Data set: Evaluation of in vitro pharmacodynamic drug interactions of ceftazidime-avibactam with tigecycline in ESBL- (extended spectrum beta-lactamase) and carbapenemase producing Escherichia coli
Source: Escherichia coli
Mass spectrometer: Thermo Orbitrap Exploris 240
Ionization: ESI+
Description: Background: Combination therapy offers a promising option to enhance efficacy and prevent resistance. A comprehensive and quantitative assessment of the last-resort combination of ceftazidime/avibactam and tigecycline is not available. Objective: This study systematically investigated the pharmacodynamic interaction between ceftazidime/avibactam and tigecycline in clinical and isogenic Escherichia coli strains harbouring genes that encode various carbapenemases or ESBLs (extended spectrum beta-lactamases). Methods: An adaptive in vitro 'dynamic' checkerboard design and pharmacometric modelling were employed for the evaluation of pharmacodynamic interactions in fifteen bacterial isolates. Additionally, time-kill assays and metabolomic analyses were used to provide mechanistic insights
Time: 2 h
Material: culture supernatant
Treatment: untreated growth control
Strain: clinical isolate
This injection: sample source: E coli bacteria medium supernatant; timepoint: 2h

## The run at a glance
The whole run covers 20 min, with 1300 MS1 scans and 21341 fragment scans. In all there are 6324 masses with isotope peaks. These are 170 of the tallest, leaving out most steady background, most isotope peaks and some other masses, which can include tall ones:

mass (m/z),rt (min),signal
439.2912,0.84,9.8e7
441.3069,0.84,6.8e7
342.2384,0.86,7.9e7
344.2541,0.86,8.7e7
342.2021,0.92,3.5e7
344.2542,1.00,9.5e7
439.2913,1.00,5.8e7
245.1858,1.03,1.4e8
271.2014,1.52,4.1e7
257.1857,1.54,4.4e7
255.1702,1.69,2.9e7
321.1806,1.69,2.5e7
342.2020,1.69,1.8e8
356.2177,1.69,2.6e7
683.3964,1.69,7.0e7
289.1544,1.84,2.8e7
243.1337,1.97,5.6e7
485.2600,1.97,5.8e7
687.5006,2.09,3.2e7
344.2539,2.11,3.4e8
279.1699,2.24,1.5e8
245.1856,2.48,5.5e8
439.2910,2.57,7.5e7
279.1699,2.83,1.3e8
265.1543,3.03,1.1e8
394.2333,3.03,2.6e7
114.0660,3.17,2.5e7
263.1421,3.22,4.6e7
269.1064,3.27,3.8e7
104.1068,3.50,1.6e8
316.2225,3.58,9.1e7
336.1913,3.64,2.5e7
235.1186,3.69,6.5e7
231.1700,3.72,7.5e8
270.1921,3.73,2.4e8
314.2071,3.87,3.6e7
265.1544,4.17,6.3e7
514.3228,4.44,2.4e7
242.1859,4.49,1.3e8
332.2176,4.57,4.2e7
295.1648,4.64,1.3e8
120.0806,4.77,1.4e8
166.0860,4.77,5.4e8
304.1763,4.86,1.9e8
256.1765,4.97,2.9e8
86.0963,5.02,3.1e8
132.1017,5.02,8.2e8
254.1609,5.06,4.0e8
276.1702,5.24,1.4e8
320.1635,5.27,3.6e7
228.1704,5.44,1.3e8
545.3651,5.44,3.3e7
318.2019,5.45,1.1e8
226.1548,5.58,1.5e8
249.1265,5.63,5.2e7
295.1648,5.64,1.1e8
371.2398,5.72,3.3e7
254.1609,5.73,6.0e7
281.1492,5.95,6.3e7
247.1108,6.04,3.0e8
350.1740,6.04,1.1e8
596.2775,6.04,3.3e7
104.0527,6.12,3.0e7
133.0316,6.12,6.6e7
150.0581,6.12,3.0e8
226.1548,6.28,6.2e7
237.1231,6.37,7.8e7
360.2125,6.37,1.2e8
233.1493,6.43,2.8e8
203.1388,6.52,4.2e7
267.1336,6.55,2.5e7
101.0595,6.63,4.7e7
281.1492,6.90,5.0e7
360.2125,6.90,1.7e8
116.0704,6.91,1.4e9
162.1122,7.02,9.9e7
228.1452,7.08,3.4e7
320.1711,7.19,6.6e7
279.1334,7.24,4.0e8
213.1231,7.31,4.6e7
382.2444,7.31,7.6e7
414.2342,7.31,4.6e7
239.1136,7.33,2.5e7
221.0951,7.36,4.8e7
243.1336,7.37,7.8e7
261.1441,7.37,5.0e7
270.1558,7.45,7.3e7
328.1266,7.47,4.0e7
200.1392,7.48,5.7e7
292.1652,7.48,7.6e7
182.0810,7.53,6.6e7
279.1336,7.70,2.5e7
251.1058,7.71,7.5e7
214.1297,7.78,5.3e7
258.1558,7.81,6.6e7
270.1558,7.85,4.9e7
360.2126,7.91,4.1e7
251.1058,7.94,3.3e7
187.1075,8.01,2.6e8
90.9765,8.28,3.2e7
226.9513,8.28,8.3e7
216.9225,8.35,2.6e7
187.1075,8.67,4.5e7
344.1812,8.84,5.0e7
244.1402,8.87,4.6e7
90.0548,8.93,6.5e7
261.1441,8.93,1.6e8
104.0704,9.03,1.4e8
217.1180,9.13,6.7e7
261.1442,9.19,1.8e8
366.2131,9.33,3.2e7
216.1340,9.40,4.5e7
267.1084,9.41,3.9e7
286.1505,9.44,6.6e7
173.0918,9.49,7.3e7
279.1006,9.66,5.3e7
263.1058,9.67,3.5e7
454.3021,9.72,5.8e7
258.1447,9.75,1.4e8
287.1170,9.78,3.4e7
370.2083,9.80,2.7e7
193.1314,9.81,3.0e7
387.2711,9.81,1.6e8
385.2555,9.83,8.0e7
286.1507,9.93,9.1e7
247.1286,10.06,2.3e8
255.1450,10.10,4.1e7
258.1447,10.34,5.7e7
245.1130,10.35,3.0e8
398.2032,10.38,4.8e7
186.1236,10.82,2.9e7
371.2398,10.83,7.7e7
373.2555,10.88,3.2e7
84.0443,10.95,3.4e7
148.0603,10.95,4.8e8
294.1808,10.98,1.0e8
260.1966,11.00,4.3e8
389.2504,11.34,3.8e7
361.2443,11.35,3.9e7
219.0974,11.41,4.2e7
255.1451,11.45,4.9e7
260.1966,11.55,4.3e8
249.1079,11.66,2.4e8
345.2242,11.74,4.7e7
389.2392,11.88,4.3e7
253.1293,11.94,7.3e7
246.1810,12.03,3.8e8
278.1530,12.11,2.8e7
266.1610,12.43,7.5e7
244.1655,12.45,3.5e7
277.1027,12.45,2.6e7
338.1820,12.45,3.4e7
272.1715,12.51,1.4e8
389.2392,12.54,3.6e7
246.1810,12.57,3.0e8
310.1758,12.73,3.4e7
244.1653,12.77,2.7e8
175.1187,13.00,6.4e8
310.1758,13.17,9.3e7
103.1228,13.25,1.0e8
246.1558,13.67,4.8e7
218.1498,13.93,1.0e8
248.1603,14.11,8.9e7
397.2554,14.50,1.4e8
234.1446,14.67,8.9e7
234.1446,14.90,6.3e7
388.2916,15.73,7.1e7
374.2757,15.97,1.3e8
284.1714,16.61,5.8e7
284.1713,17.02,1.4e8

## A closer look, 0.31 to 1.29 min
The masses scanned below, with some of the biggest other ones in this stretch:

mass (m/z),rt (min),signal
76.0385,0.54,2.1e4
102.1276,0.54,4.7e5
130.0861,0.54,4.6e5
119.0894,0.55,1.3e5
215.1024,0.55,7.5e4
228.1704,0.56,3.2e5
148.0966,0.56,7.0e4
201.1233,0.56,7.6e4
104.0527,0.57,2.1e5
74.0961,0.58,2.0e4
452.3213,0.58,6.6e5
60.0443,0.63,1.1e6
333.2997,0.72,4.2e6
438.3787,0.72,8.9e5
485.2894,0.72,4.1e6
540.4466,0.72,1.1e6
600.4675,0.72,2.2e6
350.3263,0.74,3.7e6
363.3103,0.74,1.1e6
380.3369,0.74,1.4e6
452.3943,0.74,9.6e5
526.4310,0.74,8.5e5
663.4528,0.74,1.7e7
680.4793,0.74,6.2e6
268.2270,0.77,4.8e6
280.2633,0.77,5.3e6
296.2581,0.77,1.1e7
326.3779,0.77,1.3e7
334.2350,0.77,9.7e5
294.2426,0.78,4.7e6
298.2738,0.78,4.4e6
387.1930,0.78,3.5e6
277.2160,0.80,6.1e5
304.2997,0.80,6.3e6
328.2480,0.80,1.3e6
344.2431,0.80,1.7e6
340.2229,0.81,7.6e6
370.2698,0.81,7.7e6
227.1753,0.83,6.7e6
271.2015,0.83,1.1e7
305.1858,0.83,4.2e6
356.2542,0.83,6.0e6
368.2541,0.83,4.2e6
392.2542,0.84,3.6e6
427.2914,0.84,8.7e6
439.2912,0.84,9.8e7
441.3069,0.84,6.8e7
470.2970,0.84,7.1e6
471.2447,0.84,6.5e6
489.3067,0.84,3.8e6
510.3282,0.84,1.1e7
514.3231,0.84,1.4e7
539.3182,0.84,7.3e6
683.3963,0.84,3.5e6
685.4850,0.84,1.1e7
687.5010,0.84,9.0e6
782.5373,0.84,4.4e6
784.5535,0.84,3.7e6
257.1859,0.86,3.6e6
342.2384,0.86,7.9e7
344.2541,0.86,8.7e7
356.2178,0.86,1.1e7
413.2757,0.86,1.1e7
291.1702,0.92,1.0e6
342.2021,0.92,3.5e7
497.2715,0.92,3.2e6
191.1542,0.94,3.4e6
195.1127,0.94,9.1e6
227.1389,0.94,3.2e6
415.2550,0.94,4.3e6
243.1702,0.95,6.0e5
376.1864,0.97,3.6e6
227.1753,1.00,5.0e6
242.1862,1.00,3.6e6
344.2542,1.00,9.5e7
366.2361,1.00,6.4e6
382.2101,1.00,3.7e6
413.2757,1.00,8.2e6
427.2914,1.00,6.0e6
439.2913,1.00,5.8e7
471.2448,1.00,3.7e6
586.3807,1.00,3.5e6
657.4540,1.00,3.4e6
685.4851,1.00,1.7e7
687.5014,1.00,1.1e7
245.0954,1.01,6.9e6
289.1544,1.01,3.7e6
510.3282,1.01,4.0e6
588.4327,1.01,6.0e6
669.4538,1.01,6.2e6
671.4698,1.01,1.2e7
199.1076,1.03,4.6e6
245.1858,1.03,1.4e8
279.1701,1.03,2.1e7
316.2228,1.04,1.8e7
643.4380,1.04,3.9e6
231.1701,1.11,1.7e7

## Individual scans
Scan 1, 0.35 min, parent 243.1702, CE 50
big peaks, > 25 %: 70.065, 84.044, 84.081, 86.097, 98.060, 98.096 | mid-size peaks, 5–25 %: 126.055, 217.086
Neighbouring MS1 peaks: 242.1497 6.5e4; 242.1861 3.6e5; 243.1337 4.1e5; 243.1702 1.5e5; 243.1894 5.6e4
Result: Ion formula C12H23N2O3+; adduct and structure open. Estimated probability 0.96.

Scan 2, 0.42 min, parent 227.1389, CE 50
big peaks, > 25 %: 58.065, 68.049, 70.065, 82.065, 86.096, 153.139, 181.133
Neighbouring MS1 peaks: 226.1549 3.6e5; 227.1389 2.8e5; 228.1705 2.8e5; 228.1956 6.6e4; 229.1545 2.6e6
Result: Likely formula C11H18N2O3 ([M+H]+, ion C11H19N2O3+). Estimated probability 0.98. Class: Carboxylic acids and derivatives.
Ranked candidates for C11H18N2O3 [M+H]+: cyclo(L-Leu-L-4-Hyp), CC(C)CC1NC(=O)C2CC(O)CN2C1=O (0.12); CC(C)CC1NC(=O)C2C(O)CCN2C1=O (0.10); CCC(C)C1NC(=O)C2C(O)CCN2C1=O (0.07); CCC(C)C1NC(=O)C2CCC(O)N2C1=O (0.04); Staphyloamide A, CCC(C)C1NC(=O)C2(O)CCCN2C1=O (0.04); something else (0.63)

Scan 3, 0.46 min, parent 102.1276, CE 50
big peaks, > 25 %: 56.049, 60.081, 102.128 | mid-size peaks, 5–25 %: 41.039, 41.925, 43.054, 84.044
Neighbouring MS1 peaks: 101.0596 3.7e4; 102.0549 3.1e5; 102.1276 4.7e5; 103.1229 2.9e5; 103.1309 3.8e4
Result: Ion formula C6H16N+; adduct and structure open.

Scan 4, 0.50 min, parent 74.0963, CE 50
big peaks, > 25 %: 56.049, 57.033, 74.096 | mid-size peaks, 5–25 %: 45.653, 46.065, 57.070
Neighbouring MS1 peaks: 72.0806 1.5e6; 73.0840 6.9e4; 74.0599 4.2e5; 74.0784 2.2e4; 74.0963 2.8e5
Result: Likely formula C4H11N ([M+H]+, ion C4H12N+). The spectrum may be mixed.

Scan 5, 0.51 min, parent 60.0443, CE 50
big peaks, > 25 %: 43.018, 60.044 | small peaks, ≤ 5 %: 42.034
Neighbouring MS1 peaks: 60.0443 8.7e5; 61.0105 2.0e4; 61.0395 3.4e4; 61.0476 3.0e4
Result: Ion formula C2H6NO+; adduct and structure open. Estimated probability 1.00. Class: Carboximidic acids and derivatives.

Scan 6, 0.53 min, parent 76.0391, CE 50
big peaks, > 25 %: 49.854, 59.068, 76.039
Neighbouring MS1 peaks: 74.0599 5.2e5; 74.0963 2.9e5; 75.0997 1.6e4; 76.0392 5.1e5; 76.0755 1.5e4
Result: Tentative composition C2H6NO2+. A better scan would help confirm this.

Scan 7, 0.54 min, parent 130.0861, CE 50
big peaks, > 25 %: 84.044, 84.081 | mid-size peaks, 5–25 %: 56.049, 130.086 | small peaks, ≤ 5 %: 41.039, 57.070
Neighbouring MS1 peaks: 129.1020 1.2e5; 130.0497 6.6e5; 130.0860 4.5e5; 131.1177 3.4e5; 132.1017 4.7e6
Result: [M+H]+ of C6H11NO2; best candidate, uncertain: Pipecolic acid, O=C(O)C1CCCCN1. Estimated probability 0.70. Class: Carboxylic acids and derivatives. The spectrum may be mixed.
Ranked candidates for C6H11NO2 [M+H]+: Pipecolic acid, O=C(O)C1CCCCN1 (0.70); something else (0.30)

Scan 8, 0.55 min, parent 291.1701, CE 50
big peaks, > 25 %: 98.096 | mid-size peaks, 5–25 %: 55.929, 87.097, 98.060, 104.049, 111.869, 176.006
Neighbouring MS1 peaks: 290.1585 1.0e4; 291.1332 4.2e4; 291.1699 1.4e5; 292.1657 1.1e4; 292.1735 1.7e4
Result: Likely formula C16H22N2O3 ([M+H]+, ion C16H23N2O3+). Estimated probability 0.88.
Ranked candidates for C16H22N2O3 [M+H]+: ethyl piperidinoacetylaminobenzoate, CCOC(=O)c1ccc(NC(=O)CN2CCCCC2)cc1 (0.49); something else (0.51)

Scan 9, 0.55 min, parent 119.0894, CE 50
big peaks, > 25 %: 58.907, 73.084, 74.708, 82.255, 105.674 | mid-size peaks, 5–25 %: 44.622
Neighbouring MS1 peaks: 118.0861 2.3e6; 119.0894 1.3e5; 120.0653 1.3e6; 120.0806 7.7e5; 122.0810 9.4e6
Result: Ion formula C5H12NO2+; adduct and structure open. What was isolated is the M+1 isotope of that ion.

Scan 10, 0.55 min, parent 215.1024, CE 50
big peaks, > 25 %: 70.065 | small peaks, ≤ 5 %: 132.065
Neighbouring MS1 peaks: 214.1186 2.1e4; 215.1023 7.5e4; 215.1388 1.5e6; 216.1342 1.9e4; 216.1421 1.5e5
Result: Likely formula C9H14N2O4 ([M+H]+, ion C9H15N2O4+). Estimated probability 0.88. Class: Carboxylic acids and derivatives. The spectrum may be mixed.

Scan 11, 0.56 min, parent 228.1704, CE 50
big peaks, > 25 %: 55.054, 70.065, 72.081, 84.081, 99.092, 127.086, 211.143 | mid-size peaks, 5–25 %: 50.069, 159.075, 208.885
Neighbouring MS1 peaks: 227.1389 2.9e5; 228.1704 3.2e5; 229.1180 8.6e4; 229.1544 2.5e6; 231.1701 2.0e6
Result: Ion formula C11H22N3O2+; adduct and structure open. Estimated probability 0.97.

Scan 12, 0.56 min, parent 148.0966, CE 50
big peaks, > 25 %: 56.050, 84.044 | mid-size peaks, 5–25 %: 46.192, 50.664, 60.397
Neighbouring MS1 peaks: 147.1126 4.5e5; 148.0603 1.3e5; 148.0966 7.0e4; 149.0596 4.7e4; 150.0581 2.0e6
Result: Ion formula C6H14NO3+; adduct and structure open. Estimated probability 1.00. The spectrum may be mixed.

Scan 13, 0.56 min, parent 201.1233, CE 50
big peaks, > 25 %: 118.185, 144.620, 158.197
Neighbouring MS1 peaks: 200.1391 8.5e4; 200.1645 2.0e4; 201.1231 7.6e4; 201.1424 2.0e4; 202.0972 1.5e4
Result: Ion formula C9H17N2O3+; adduct and structure open. A better scan would help confirm this. Much of the strong signal is not assigned to this ion.

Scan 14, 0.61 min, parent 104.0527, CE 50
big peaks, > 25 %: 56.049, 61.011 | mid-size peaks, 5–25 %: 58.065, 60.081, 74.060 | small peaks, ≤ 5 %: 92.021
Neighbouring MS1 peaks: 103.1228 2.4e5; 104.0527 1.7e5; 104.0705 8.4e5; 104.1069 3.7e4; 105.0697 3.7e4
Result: Ion formula C4H10NS+; adduct and structure open. May be an in-source fragment. Estimated probability 1.00.

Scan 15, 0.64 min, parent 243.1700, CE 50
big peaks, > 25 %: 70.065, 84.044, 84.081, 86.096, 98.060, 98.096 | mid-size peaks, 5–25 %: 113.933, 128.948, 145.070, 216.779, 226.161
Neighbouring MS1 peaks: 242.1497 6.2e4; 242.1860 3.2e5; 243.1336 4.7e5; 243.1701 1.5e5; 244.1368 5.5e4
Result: Ion formula C12H23N2O3+; adduct and structure open. Estimated probability 0.96.

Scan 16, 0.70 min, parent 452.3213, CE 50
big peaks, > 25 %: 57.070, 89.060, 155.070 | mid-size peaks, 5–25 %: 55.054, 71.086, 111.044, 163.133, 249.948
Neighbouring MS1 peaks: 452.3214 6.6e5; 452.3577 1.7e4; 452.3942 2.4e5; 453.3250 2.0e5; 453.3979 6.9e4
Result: Ion formula C22H46NO8+; adduct and structure open. Estimated probability 1.00.

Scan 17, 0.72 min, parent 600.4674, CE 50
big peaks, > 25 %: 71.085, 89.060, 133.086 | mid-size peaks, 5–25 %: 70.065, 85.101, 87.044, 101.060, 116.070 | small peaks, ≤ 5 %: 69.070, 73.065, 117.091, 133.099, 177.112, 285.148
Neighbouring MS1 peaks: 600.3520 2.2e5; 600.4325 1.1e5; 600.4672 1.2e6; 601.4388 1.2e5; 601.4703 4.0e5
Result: Ion formula C30H66NO10+; adduct and structure open. Estimated probability 1.00.

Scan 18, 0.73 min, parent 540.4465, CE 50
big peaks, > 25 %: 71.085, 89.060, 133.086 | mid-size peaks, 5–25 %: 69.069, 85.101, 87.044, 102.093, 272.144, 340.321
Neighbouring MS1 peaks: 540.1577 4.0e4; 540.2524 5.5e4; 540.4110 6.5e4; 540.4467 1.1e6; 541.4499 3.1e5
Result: Likely formula C28H58O8 ([M+NH4]+, ion C28H62NO8+). Estimated probability 0.92.
Ranked candidates for C28H58O8 [M+NH4]+: CCCCCCCCCCCCCCOCCOCCOCCOCCOCCOCCOCCO (0.53); something else (0.47)

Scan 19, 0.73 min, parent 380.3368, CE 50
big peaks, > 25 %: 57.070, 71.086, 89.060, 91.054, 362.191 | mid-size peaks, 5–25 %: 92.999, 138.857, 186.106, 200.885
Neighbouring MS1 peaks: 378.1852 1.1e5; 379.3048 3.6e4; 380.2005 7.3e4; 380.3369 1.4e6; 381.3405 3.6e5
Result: [M+NH4]+ of C20H42O5; probably 3,6,9,12-Tetraoxatetracosan-1-ol, CCCCCCCCCCCCOCCOCCOCCOCCO or a near isomer. Estimated probability 0.73. Class: Organooxygen compounds.
Ranked candidates for C20H42O5 [M+NH4]+: 3,6,9,12-Tetraoxatetracosan-1-ol, CCCCCCCCCCCCOCCOCCOCCOCCO (0.31); 2-[2-[2-[2-(3-methylundecoxy)ethoxy]ethoxy]ethoxy]ethanol, CCCCCCCCC(C)CCOCCOCCOCCOCCO (0.04); 2-[2-[2-[2-(5-methylundecoxy)ethoxy]ethoxy]ethoxy]ethanol, CCCCCCC(C)CCCCOCCOCCOCCOCCO (0.03); something else (0.62)

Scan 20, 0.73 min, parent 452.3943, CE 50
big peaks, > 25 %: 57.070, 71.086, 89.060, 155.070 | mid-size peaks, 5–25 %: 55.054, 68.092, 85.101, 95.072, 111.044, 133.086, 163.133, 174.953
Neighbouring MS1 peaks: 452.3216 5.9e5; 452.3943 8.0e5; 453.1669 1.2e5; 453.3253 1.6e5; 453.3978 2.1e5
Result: Likely formula C24H50O6 ([M+NH4]+, ion C24H54NO6+). Estimated probability 0.94. Class: Organooxygen compounds.
Ranked candidates for C24H50O6 [M+NH4]+: CCCCCCCCCCCCCCOCCOCCOCCOCCOCCO (0.46); something else (0.54)

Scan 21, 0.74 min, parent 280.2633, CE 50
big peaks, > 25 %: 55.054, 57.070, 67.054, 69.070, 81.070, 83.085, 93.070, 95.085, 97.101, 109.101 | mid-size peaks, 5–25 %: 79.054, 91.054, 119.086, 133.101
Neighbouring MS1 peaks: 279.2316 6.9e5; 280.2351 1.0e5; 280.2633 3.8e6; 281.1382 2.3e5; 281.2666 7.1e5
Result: Ion formula C18H34NO+; adduct and structure open. Estimated probability 1.00. Class: Fatty Acyls.

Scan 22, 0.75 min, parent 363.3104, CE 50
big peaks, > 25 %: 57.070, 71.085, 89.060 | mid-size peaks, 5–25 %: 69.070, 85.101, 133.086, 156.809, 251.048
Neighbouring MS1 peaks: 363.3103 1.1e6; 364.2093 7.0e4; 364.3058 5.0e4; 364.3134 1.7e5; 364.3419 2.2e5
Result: Appears at about the same time as scan 19, and together they fit one molecule, C20H42O5, as [M+NH4]+ there and [M+H]+ here. [M+H]+ of C20H42O5. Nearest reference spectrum 3,6,9,12-Tetraoxatetracosan-1-ol, CCCCCCCCCCCCOCCOCCOCCOCCO; the fit is partial, so an isomer is as likely. Branching and double-bond position are not determined by this spectrum.

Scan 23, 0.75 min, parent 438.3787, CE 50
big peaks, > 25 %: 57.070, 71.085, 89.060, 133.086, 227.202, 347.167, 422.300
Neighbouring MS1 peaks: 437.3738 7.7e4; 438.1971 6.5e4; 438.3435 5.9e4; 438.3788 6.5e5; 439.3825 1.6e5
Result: Likely formula C23H48O6 ([M+NH4]+, ion C23H52NO6+). Estimated probability 0.91.
Ranked candidates for C23H48O6 [M+NH4]+: 2-[2-[2-[2-(2-tridecoxyethoxy)ethoxy]ethoxy]ethoxy]ethanol, CCCCCCCCCCCCCOCCOCCOCCOCCOCCO (0.28); something else (0.72)

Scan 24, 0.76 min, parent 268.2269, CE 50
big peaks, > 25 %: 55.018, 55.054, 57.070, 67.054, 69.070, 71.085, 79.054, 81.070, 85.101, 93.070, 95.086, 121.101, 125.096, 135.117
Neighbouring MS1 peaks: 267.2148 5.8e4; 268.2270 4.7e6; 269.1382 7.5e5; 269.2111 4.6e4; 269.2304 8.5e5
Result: Ion formula C16H30NO2+; adduct and structure open. Estimated probability 0.98.

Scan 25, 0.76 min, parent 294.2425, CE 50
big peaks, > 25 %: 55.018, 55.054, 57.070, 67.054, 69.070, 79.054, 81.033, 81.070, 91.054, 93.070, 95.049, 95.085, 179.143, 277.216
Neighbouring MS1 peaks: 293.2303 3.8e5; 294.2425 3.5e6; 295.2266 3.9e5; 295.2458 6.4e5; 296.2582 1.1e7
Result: Ion formula C18H32NO2+; adduct and structure open. Estimated probability 0.99.

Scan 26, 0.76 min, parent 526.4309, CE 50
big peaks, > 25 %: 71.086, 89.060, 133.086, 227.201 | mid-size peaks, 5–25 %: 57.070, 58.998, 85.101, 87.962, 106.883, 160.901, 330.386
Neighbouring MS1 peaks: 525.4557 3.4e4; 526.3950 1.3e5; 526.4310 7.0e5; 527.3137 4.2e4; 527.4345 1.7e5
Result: Likely formula C27H56O8 ([M+NH4]+, ion C27H60NO8+). Estimated probability 0.93. Class: Organooxygen compounds.
Ranked candidates for C27H56O8 [M+NH4]+: CCCCCCCCCCCCCOCCOCCOCCOCCOCCOCCOCCO (0.45); CC(C)CCCCCCCCCCOCCOCCOCCOCCOCCOCCOCCO (0.08); CCCCCCCCCCCOCCOCCOCCOCCOCCOCCOCCOCC (in silico) (0.04); CCCCCCCCCCCCOCC(C)OCCOCCOCCOCCOCCOCCO (0.03); something else (0.40)

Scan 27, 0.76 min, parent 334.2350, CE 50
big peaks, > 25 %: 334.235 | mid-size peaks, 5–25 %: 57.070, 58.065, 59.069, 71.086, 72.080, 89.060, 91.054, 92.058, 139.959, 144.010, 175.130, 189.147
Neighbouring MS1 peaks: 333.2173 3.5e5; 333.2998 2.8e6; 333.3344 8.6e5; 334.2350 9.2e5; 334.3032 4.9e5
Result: Ion formula C18H33NNaO3+; adduct and structure open. This ion alone may not settle the call. Estimated probability 0.98.

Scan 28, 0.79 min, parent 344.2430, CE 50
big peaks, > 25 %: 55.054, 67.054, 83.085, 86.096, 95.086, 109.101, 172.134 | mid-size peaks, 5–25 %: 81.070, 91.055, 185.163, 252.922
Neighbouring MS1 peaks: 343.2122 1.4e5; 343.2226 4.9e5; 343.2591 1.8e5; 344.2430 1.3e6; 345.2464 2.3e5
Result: Likely formula C18H33NO5 ([M+H]+, ion C18H34NO5+). Estimated probability 0.79.

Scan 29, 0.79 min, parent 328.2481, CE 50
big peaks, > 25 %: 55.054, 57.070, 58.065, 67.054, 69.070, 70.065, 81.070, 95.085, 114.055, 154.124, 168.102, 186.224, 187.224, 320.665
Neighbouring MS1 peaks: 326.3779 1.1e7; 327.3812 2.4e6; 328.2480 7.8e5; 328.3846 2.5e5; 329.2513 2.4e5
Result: Ion formula C18H34NO4+; adduct and structure open. Estimated probability 1.00.
Ranked candidates for C18H33NO4 [M+H]+: 10-nitrooleic acid, CCCCCCCCC(=CCCCCCCCC(=O)O)[N+](=O)[O-] (0.26); 9-nitrooctadecenoic acid, CCCCCCCCC=C(CCCCCCCC(=O)O)[N+](=O)[O-] (0.07); something else (0.67)

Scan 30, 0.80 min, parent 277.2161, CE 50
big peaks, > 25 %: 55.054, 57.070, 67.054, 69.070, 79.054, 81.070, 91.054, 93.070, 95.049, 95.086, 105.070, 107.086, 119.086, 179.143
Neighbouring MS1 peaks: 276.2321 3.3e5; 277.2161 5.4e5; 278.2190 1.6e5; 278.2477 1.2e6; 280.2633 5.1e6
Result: Comes out with scan 25, whose fragments include this mass, so it may be a piece formed before the scan. From this scan alone: Level 4: C18H29O2+.

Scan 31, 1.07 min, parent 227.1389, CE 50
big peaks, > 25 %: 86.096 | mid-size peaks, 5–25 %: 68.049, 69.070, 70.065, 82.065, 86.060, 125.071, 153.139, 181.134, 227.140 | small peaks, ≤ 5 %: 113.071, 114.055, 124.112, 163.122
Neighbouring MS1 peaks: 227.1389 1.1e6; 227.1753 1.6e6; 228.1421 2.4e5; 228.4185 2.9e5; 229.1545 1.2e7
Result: Likely formula C11H18N2O3 ([M+H]+, ion C11H19N2O3+). Estimated probability 0.85. Class: Carboxylic acids and derivatives. The spectrum may be mixed.
Ranked candidates for C11H18N2O3 [M+H]+: CCC(C)C1NC(=O)C2C(O)CCN2C1=O (0.08); CCC(C)C1NC(=O)C2CCC(O)N2C1=O (0.05); cyclo(2-Hydroxy-Pro-Leu), CC(C)CC1NC(=O)C2(O)CCCN2C1=O (0.04); Staphyloamide A, CCC(C)C1NC(=O)C2(O)CCCN2C1=O (0.04); CC(C)CC1NC(=O)C2C(O)CCN2C1=O (0.03); something else (0.76)

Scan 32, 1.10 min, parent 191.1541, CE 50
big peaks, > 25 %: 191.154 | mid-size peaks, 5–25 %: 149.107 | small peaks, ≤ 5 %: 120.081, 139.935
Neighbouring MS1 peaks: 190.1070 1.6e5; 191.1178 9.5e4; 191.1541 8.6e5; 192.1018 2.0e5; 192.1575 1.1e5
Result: Likely formula C12H18N2 ([M+H]+, ion C12H19N2+). Estimated probability 0.78.

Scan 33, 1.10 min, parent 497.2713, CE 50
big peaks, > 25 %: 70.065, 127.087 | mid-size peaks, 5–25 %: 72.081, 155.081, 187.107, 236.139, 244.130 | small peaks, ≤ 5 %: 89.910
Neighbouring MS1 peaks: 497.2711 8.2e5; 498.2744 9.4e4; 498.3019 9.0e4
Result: [M+H]+ of C22H36N6O7; a weak lead is CC(NC(=O)C1CCCN1C(=O)CNC(=O)C(NC(=O)C1CCCN1C(=O)CN)C(C)C)C(=O)O or something close to it. Estimated probability 0.53. Class: Polypeptides.
Ranked candidates for C22H36N6O7 [M+H]+: CC(NC(=O)C1CCCN1C(=O)CNC(=O)C(NC(=O)C1CCCN1C(=O)CN)C(C)C)C(=O)O (0.41); something else (0.59)

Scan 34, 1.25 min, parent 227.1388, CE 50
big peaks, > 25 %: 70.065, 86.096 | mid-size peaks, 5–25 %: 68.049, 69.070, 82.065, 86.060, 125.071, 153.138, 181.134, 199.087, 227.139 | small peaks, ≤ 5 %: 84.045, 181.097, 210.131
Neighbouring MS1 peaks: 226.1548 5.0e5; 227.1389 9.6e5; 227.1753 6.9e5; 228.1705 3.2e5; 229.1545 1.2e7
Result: Likely formula C11H18N2O3 ([M+H]+, ion C11H19N2O3+). Estimated probability 0.86. Class: Carboxylic acids and derivatives. The spectrum may be mixed.
Ranked candidates for C11H18N2O3 [M+H]+: CCC(C)C1NC(=O)C2C(O)CCN2C1=O (0.08); CCC(C)C1NC(=O)C2CCC(O)N2C1=O (0.05); cyclo(2-Hydroxy-Pro-Leu), CC(C)CC1NC(=O)C2(O)CCCN2C1=O (0.04); Staphyloamide A, CCC(C)C1NC(=O)C2(O)CCCN2C1=O (0.04); CC(C)CC1NC(=O)C2C(O)CCN2C1=O (0.03); something else (0.76)

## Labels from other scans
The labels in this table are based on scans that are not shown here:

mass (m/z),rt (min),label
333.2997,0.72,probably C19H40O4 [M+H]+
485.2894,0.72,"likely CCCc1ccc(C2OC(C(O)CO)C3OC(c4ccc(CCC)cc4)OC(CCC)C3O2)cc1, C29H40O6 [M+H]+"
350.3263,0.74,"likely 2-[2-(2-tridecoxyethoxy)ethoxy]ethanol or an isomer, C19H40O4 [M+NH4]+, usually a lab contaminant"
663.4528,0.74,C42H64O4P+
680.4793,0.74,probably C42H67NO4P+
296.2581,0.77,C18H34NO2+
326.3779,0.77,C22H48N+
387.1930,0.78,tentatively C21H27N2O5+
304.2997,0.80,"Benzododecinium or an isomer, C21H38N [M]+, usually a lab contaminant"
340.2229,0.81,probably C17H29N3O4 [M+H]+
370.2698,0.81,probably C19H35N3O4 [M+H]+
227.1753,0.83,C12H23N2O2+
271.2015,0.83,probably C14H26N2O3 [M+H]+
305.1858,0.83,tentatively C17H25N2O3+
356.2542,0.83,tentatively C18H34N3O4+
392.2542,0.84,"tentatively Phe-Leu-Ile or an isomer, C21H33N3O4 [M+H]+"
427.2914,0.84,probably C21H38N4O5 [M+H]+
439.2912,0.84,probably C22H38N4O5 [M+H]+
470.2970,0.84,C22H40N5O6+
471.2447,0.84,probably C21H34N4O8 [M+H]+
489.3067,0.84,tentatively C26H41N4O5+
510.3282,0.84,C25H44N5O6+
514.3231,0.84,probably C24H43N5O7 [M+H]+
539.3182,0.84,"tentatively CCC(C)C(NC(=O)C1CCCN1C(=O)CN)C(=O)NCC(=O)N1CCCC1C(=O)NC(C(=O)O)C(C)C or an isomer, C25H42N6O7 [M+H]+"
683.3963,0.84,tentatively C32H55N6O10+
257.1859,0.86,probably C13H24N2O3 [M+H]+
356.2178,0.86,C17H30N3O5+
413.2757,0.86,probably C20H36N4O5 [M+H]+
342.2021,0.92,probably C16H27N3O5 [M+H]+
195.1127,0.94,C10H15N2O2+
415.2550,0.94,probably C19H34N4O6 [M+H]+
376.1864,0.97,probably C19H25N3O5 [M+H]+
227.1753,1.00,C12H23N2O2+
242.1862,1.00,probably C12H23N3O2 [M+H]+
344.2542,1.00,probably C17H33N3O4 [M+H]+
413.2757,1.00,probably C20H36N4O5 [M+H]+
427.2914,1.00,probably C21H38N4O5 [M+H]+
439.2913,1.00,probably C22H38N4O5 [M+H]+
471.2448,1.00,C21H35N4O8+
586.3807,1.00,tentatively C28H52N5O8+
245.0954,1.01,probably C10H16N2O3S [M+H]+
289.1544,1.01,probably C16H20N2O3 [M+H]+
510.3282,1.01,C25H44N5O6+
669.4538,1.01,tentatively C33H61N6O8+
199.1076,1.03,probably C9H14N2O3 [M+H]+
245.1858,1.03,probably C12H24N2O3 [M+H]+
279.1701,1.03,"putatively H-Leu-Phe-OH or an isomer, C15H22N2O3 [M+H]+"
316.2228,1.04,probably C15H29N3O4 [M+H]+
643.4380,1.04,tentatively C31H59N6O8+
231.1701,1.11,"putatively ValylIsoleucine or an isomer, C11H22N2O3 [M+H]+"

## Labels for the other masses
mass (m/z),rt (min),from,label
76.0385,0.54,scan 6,tentatively C2H6NO2+
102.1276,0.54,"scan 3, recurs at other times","probably C6H16N+ (perhaps background, or a peak's tail)"
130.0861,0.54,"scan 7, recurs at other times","tentatively Pipecolic acid, C6H11NO2 [M+H]+ (the spectrum may be mixed) (perhaps background, or a peak's tail)"
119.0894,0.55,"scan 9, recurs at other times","perhaps an isotope peak of C5H12NO2+ (perhaps background, or a peak's tail)"
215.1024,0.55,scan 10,probably C9H14N2O4 [M+H]+ (the spectrum may be mixed)
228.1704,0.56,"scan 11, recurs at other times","C11H22N3O2+ (perhaps background, or a peak's tail)"
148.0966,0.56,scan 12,C6H14NO3+ (the spectrum may be mixed)
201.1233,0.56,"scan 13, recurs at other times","probably C9H17N2O3+ (the spectrum may be mixed) (perhaps background, or a peak's tail)"
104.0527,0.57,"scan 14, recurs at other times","C4H10NS+ (perhaps background, or a peak's tail)"
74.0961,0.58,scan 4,probably C4H11N [M+H]+ (the spectrum may be mixed)
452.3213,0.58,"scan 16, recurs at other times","C22H46NO8+ (perhaps background, or a peak's tail)"
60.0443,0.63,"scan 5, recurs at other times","C2H6NO+ (perhaps background, or a peak's tail)"
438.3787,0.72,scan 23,probably C23H48O6 [M+NH4]+
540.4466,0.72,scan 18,probably C28H58O8 [M+NH4]+
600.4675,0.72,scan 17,"C30H66NO10+, in a PEG-type series, so probably a contaminant"
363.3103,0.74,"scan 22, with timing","probably [M+H]+ of the molecule that gives 380.3369 (likely 3,6,9,12-Tetraoxatetracosan-1-ol or an isomer), usually a lab contaminant"
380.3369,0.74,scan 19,"likely 3,6,9,12-Tetraoxatetracosan-1-ol or an isomer, C20H42O5 [M+NH4]+, usually a lab contaminant"
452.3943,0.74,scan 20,probably C24H50O6 [M+NH4]+
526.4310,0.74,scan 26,probably C27H56O8 [M+NH4]+
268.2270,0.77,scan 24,C16H30NO2+
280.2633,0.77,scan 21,C18H34NO+
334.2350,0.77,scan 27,probably C18H33NNaO3+
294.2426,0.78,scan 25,C18H32NO2+
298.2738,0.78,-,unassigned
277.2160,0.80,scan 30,C18H29O2+
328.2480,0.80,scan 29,C18H34NO4+
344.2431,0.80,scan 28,probably C18H33NO5 [M+H]+
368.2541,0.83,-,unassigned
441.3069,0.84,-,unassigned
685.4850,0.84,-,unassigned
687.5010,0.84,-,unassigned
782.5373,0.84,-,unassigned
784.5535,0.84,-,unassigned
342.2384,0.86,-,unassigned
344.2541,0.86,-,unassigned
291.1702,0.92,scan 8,probably C16H22N2O3 [M+H]+
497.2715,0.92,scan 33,"tentatively CC(NC(=O)C1CCCN1C(=O)CNC(=O)C(NC(=O)C1CCCN1C(=O)CN)C(C)C)C(=O)O or an isomer, C22H36N6O7 [M+H]+"
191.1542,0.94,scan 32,probably C12H18N2 [M+H]+
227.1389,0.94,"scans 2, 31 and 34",probably C11H18N2O3 [M+H]+
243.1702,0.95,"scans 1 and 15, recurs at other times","C12H23N2O3+ (perhaps background, or a peak's tail)"
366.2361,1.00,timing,probably [M+Na]+ of the molecule that gives 344.2542 (C17H33N3O4)
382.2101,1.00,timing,probably [M+K]+ of the molecule that gives 344.2542 (C17H33N3O4)
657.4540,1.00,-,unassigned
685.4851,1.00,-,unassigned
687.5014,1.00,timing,probably [2M+H]+ of the molecule that gives 344.2542 (C17H33N3O4)
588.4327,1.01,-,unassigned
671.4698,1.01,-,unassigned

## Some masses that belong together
- At 0.74 min, 2 masses probably come from one molecule, likely 3,6,9,12-Tetraoxatetracosan-1-ol or an isomer (C20H42O5), usually a lab contaminant: 380.3369 [M+NH4]+ and 363.3103 [M+H]+.
- At 1.00 min, 4 masses probably come from one molecule, C17H33N3O4: 344.2542 [M+H]+, 366.2361 [M+Na]+, 382.2101 [M+K]+ and 687.5014 [2M+H]+.